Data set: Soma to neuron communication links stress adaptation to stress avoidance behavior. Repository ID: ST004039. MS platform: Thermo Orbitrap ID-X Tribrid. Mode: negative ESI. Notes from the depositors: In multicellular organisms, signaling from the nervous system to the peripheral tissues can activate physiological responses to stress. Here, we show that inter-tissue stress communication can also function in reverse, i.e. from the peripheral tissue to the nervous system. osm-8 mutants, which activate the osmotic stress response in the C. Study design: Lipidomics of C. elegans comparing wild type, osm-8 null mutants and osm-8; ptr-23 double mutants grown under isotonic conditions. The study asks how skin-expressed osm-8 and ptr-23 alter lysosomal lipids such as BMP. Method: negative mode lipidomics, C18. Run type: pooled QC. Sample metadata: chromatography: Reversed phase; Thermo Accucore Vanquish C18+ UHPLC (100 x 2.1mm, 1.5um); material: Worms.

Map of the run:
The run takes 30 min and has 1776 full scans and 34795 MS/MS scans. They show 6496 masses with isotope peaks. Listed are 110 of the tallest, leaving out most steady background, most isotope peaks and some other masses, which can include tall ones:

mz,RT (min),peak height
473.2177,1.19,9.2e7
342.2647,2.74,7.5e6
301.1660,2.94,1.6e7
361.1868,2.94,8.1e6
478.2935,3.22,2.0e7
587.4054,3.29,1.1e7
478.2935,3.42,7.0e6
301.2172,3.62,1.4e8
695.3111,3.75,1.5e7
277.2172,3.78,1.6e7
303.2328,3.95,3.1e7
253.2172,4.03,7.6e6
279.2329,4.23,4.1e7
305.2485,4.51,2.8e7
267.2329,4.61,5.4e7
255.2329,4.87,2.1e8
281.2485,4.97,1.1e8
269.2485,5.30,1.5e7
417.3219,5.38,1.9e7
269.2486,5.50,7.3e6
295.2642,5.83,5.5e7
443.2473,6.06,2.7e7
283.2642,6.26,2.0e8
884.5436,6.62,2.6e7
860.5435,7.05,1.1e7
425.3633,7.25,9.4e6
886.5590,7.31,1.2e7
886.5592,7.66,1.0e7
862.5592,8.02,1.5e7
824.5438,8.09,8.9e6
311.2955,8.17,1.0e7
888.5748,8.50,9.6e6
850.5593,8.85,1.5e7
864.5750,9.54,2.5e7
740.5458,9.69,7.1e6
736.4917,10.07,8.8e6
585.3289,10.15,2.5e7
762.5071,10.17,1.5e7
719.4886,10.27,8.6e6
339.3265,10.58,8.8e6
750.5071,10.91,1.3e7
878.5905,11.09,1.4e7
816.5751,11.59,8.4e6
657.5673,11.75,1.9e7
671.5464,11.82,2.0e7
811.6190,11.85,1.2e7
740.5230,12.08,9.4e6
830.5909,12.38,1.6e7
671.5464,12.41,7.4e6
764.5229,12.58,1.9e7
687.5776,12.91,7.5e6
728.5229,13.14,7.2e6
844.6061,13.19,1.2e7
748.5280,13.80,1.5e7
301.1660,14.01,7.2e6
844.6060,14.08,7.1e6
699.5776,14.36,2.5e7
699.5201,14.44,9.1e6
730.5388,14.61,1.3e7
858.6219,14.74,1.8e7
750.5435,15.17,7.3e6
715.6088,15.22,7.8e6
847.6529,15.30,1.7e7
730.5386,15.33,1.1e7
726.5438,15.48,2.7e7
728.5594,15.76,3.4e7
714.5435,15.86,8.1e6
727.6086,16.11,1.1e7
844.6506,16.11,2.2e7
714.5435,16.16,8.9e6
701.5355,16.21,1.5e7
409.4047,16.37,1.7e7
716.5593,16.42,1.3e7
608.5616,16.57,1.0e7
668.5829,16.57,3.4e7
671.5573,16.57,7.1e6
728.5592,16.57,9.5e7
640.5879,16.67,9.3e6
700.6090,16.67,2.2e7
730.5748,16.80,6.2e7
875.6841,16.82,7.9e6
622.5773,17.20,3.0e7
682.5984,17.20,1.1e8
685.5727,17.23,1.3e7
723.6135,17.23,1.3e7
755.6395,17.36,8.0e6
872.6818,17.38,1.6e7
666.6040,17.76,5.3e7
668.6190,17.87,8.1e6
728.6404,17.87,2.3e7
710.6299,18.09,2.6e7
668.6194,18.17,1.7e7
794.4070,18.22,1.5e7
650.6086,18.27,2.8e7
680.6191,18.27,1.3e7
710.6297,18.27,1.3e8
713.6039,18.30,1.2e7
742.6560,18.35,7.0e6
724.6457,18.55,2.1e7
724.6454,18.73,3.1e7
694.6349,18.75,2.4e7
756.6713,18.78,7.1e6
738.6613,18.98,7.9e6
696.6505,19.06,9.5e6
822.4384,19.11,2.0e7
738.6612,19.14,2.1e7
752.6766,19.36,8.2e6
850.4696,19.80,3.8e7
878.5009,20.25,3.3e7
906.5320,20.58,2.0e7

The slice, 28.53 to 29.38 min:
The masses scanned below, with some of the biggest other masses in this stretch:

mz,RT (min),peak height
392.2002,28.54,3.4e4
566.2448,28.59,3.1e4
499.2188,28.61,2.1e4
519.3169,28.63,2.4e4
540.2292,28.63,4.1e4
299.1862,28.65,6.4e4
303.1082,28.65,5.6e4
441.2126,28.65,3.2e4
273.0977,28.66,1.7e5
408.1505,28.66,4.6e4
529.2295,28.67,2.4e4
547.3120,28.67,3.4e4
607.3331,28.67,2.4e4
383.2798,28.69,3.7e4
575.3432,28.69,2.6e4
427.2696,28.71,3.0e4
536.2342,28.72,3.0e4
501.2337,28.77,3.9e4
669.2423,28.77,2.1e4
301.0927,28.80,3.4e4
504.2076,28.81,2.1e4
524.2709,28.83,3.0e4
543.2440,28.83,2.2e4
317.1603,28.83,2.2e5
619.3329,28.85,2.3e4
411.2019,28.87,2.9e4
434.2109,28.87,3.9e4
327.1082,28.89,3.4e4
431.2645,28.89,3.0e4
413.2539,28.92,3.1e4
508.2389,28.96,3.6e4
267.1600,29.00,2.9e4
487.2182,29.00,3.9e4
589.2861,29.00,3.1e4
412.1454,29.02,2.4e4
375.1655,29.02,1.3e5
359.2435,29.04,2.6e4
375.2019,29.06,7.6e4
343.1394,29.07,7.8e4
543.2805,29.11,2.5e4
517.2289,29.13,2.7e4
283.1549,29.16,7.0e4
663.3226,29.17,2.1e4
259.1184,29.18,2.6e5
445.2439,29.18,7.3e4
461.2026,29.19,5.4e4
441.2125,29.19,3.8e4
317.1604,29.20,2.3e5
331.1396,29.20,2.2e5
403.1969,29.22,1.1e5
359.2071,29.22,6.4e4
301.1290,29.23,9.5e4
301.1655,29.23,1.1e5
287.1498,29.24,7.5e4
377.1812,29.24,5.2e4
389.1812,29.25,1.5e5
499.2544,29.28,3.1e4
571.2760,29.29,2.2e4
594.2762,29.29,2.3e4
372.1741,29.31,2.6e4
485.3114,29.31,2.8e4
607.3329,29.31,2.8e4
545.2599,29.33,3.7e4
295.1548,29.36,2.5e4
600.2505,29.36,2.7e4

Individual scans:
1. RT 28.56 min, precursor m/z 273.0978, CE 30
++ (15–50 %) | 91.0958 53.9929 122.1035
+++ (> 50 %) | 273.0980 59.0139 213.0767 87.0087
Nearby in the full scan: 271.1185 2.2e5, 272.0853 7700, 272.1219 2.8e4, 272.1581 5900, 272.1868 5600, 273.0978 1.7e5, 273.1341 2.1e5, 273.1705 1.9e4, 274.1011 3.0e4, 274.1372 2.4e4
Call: Tentative composition C12H17O7-. The spectrum may be mixed.
Annotated peaks:
  59.0139 C2H3O2-
  87.0087 C3H3O3-
  213.0767 C10H13O5-
  273.0980 precursor

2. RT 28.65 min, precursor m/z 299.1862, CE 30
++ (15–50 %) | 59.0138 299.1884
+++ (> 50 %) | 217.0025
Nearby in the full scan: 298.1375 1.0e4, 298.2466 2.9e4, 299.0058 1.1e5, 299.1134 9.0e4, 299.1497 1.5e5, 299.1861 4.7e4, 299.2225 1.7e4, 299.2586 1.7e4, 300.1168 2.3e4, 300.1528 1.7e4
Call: Tentative composition C16H27O5-. Another ion of the same compound would help confirm this. Some main peaks are unassigned, so the spectrum may be mixed. The spectrum may be mixed.

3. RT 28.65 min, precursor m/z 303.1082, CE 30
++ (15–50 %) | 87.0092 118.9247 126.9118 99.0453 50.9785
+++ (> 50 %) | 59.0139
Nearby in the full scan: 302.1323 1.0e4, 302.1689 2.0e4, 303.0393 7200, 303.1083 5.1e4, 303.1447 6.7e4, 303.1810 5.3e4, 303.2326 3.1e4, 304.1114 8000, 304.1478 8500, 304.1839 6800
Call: Tentative composition C13H19O8-. The spectrum may be mixed.
Annotated peaks:
  59.0139 C2H3O2-
  87.0092 C3H3O3-
  99.0453 C5H7O2-

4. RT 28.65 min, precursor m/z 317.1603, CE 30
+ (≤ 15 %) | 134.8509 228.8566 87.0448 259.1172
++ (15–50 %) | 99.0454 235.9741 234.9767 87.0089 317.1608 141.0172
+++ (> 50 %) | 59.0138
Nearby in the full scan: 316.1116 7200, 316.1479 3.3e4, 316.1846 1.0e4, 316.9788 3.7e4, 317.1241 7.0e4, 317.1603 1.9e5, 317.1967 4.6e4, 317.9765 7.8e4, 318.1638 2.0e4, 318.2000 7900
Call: Tentative composition C15H25O7-. Another ion of the same compound would help confirm this.
Annotated peaks:
  59.0138 C2H3O2-
  87.0089 C3H3O3-
  87.0448 C4H7O2-
  99.0454 C5H7O2-
  317.1608 precursor

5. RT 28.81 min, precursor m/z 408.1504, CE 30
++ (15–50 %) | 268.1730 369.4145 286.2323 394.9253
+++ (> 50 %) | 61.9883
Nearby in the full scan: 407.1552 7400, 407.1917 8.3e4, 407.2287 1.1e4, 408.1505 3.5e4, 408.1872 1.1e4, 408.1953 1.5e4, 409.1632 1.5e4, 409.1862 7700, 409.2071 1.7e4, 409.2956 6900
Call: Formula candidates: C16H26NO11-, score 0.28.

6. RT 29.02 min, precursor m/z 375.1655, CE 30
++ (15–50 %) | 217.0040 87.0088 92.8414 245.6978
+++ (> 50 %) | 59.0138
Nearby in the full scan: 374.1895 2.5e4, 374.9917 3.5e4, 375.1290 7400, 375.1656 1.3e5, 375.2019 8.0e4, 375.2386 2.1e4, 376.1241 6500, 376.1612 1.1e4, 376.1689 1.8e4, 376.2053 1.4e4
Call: Tentative composition C17H27O9-. The spectrum may be mixed.
Annotated peaks:
  59.0138 C2H3O2-
  87.0088 C3H3O3-

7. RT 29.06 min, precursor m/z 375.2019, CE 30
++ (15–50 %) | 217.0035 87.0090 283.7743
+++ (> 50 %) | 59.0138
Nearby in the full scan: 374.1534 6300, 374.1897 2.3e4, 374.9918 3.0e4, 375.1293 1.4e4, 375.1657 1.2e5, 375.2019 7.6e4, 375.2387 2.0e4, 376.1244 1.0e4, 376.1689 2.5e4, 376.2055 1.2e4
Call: Tentative composition C18H31O8-. The spectrum may be mixed.
Annotated peaks:
  59.0138 C2H3O2-
  87.0090 C3H3O3-

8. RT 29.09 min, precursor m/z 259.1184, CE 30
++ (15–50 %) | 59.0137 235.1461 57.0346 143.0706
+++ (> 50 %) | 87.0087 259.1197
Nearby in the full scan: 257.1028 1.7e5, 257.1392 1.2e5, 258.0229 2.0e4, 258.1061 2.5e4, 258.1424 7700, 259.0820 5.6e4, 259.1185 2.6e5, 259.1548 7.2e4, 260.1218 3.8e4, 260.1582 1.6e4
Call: Ion C12H19O6-, likely [M-H]- of C12H20O6; structure open.
Possible structures for C12H20O6 [M-H]- (probability):
  0.26 8-[(2S,4S)-2,4-dihydroxy-3-oxooxolan-2-yl]octanoic acid, O=C(O)CCCCCCCC1(O)OCC(O)C1=O
  0.04 CC(C)=C(O)C1(O)C(O)C(O)C(O)(C=O)C1(C)C
  0.03 OC1OC2COC3(CCCCC3)OC2C(O)C1O
  0.67 other
Annotated peaks:
  57.0346 C3H5O-
  59.0137 C2H3O2-
  87.0087 C3H3O3-
  143.0706 C7H11O3-
  259.1197 precursor

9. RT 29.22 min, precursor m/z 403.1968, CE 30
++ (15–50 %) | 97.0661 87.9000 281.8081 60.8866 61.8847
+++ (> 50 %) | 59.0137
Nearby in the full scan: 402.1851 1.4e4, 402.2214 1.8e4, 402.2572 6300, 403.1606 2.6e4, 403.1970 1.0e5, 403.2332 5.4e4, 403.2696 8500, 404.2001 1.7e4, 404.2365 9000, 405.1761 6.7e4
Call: Tentative composition C19H31O9-.
Annotated peaks:
  59.0137 C2H3O2-
  97.0661 C6H9O-

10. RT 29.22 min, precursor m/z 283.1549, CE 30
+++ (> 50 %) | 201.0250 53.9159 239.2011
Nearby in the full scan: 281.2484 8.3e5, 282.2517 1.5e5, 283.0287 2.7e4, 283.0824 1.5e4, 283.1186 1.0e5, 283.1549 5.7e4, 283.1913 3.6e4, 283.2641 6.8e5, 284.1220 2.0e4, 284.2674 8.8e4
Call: Tentative composition C15H23O5-. This scan alone may not settle the call. The spectrum may be mixed.

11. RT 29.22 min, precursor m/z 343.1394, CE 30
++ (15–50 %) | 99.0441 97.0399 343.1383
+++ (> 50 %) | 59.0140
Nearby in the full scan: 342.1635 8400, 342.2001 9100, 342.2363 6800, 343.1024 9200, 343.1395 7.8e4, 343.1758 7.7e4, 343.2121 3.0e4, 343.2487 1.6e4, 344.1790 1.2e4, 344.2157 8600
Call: Tentative composition C16H23O8-. The spectrum may be mixed.
Annotated peaks:
  59.0140 C2H3O2-
  343.1383 precursor

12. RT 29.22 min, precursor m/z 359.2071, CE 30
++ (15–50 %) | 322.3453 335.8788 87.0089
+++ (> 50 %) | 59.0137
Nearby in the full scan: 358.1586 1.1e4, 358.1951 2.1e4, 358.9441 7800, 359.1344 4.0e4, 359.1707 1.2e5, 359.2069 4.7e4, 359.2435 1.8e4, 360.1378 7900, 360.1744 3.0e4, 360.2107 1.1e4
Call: Tentative composition C18H31O7-. The spectrum may be mixed.
Annotated peaks:
  59.0137 C2H3O2-
  87.0089 C3H3O3-

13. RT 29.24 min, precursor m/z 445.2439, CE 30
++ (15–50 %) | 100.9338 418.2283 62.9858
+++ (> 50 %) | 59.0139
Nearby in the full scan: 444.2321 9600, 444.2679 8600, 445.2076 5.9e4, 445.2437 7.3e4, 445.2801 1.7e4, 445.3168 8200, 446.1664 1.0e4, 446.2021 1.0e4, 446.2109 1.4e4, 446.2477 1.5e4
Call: Tentative composition C22H37O9-. This scan alone may not settle the call. Some main peaks are unassigned, so the spectrum may be mixed. The spectrum may be mixed.

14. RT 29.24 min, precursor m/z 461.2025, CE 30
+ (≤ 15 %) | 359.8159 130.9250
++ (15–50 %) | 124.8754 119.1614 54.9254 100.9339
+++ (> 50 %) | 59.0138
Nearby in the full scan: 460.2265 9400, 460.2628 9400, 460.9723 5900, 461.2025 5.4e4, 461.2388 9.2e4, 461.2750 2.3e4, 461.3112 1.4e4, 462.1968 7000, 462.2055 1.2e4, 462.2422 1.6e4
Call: Tentative composition C21H33O11-. This scan alone may not settle the call. The spectrum may be mixed.
Annotated peaks:
  59.0138 C2H3O2-

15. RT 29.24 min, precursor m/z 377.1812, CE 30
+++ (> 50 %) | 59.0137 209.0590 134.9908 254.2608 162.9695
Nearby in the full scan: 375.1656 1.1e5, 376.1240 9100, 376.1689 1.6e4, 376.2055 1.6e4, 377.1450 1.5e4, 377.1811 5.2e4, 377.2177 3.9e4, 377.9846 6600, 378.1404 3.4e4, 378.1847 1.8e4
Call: Ion formula C17H29O9-; adduct and structure open. This scan alone may not settle the call. Some main peaks are unassigned, so the spectrum may be mixed. The spectrum may be mixed.

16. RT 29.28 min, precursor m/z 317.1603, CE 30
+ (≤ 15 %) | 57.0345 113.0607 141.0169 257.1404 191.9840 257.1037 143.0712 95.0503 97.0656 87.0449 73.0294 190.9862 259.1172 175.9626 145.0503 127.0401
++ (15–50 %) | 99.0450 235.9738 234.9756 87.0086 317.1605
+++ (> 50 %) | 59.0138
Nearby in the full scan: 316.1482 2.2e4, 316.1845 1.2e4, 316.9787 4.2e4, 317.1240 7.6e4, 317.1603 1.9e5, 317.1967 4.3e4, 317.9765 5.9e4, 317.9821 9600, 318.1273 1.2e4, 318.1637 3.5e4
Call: Tentative composition C15H25O7-.
Annotated peaks:
  57.0345 C3H5O-
  59.0138 C2H3O2-
  73.0294 C3H5O2-
  87.0086 C3H3O3-
  87.0449 C4H7O2-
  95.0503 C6H7O-
  97.0656 C6H9O-
  99.0450 C5H7O2-
  113.0607 C6H9O2-
  143.0712 C7H11O3-
  257.1037 C12H17O6-
  257.1404 C13H21O5-
  317.1605 precursor

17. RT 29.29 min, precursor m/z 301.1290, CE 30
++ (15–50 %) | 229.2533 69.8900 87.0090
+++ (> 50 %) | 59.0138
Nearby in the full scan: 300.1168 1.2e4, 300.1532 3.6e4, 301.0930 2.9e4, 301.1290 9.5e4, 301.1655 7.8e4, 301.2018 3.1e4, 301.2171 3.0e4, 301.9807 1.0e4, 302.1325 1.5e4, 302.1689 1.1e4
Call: Ion formula C14H21O7-; adduct and structure open.
Annotated peaks:
  59.0138 C2H3O2-
  87.0090 C3H3O3-

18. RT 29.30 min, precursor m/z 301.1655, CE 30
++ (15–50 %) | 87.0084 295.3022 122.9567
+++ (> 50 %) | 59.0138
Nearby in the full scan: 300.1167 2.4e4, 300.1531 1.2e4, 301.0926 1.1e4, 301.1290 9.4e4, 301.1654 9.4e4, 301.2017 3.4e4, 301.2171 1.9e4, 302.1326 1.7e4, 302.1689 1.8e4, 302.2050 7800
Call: Ion formula C15H25O6-; adduct and structure open.
Annotated peaks:
  59.0138 C2H3O2-
  87.0084 C3H3O3-

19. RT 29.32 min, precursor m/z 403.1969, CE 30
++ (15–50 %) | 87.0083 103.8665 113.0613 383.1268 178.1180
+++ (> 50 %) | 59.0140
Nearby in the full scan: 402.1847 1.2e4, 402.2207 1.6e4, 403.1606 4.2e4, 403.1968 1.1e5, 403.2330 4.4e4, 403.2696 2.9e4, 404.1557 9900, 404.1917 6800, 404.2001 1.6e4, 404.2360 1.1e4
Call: Ion formula C19H31O9-; adduct and structure open.
Annotated peaks:
  59.0140 C2H3O2-
  87.0083 C3H3O3-
  113.0613 C6H9O2-

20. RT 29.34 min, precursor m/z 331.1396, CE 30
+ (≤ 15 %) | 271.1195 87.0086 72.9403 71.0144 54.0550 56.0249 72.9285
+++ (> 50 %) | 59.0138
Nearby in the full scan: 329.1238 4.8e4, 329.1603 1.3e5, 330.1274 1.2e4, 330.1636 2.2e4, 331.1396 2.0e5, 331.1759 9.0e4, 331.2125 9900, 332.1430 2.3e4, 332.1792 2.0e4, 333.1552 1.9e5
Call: Ion formula C15H23O8-; adduct and structure open.
Annotated peaks:
  59.0138 C2H3O2-
  71.0144 C3H3O2-
  87.0086 C3H3O3-
  271.1195 C13H19O6-

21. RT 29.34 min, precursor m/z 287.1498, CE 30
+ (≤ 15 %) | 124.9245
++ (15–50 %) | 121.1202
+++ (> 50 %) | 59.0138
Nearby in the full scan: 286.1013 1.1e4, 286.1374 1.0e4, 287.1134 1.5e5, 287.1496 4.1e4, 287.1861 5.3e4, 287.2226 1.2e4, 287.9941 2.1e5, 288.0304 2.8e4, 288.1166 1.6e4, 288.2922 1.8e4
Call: Ion formula C14H23O6-; adduct and structure open.
Annotated peaks:
  59.0138 C2H3O2-

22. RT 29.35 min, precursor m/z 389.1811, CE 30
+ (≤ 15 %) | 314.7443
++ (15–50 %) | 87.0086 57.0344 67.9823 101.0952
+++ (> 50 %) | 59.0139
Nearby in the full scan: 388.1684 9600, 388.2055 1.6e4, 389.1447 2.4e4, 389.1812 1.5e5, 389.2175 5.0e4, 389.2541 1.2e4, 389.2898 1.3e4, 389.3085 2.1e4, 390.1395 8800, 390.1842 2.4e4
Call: Ion formula C18H29O9-; adduct and structure open.
Annotated peaks:
  57.0344 C3H5O-
  59.0139 C2H3O2-
  87.0086 C3H3O3-

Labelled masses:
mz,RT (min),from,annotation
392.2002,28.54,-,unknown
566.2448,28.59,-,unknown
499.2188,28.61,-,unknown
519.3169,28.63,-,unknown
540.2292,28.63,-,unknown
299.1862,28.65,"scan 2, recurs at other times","tentatively C16H27O5- (the spectrum may be mixed) (perhaps background, or a peak's tail)"
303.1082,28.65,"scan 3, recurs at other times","tentatively C13H19O8- (the spectrum may be mixed) (perhaps background, or a peak's tail)"
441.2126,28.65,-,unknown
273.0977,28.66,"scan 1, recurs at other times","tentatively C12H17O7- (the spectrum may be mixed) (perhaps background, or a peak's tail)"
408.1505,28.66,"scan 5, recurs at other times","unknown (perhaps background, or a peak's tail)"
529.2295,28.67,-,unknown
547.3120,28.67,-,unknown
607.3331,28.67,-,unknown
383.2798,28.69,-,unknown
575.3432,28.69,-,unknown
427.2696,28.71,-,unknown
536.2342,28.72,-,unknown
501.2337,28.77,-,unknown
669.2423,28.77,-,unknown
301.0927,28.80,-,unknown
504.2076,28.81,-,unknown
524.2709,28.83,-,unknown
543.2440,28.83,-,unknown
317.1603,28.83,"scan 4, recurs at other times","tentatively C15H25O7- (perhaps background, or a peak's tail)"
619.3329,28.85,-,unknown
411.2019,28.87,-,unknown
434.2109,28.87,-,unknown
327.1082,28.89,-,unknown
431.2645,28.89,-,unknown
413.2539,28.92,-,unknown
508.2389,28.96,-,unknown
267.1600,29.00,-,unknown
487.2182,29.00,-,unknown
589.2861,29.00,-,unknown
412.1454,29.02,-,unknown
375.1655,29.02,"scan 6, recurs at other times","tentatively C17H27O9- (the spectrum may be mixed) (perhaps background, or a peak's tail)"
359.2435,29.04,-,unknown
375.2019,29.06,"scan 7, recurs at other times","tentatively C18H31O8- (the spectrum may be mixed) (perhaps background, or a peak's tail)"
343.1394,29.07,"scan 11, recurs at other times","tentatively C16H23O8- (the spectrum may be mixed) (perhaps background, or a peak's tail)"
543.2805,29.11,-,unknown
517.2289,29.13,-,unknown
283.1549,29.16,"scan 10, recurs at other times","tentatively C15H23O5- (the spectrum may be mixed) (perhaps background, or a peak's tail)"
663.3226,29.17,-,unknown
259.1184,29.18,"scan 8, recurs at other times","probably C12H20O6 [M-H]- (perhaps background, or a peak's tail)"
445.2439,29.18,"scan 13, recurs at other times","tentatively C22H37O9- (the spectrum may be mixed) (perhaps background, or a peak's tail)"
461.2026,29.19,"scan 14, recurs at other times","tentatively C21H33O11- (the spectrum may be mixed) (perhaps background, or a peak's tail)"
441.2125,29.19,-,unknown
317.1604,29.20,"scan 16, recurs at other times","tentatively C15H25O7- (perhaps background, or a peak's tail)"
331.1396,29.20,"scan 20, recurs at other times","C15H23O8- (perhaps background, or a peak's tail)"
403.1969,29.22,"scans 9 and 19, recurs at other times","tentatively C19H31O9- (perhaps background, or a peak's tail)"
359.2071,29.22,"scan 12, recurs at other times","tentatively C18H31O7- (the spectrum may be mixed) (perhaps background, or a peak's tail)"
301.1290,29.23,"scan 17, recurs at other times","C14H21O7- (perhaps background, or a peak's tail)"
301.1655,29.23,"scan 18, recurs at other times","C15H25O6- (perhaps background, or a peak's tail)"
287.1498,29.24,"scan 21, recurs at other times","C14H23O6- (perhaps background, or a peak's tail)"
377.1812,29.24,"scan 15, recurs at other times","probably C17H29O9- (the spectrum may be mixed) (perhaps background, or a peak's tail)"
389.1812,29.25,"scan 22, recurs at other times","C18H29O9- (perhaps background, or a peak's tail)"
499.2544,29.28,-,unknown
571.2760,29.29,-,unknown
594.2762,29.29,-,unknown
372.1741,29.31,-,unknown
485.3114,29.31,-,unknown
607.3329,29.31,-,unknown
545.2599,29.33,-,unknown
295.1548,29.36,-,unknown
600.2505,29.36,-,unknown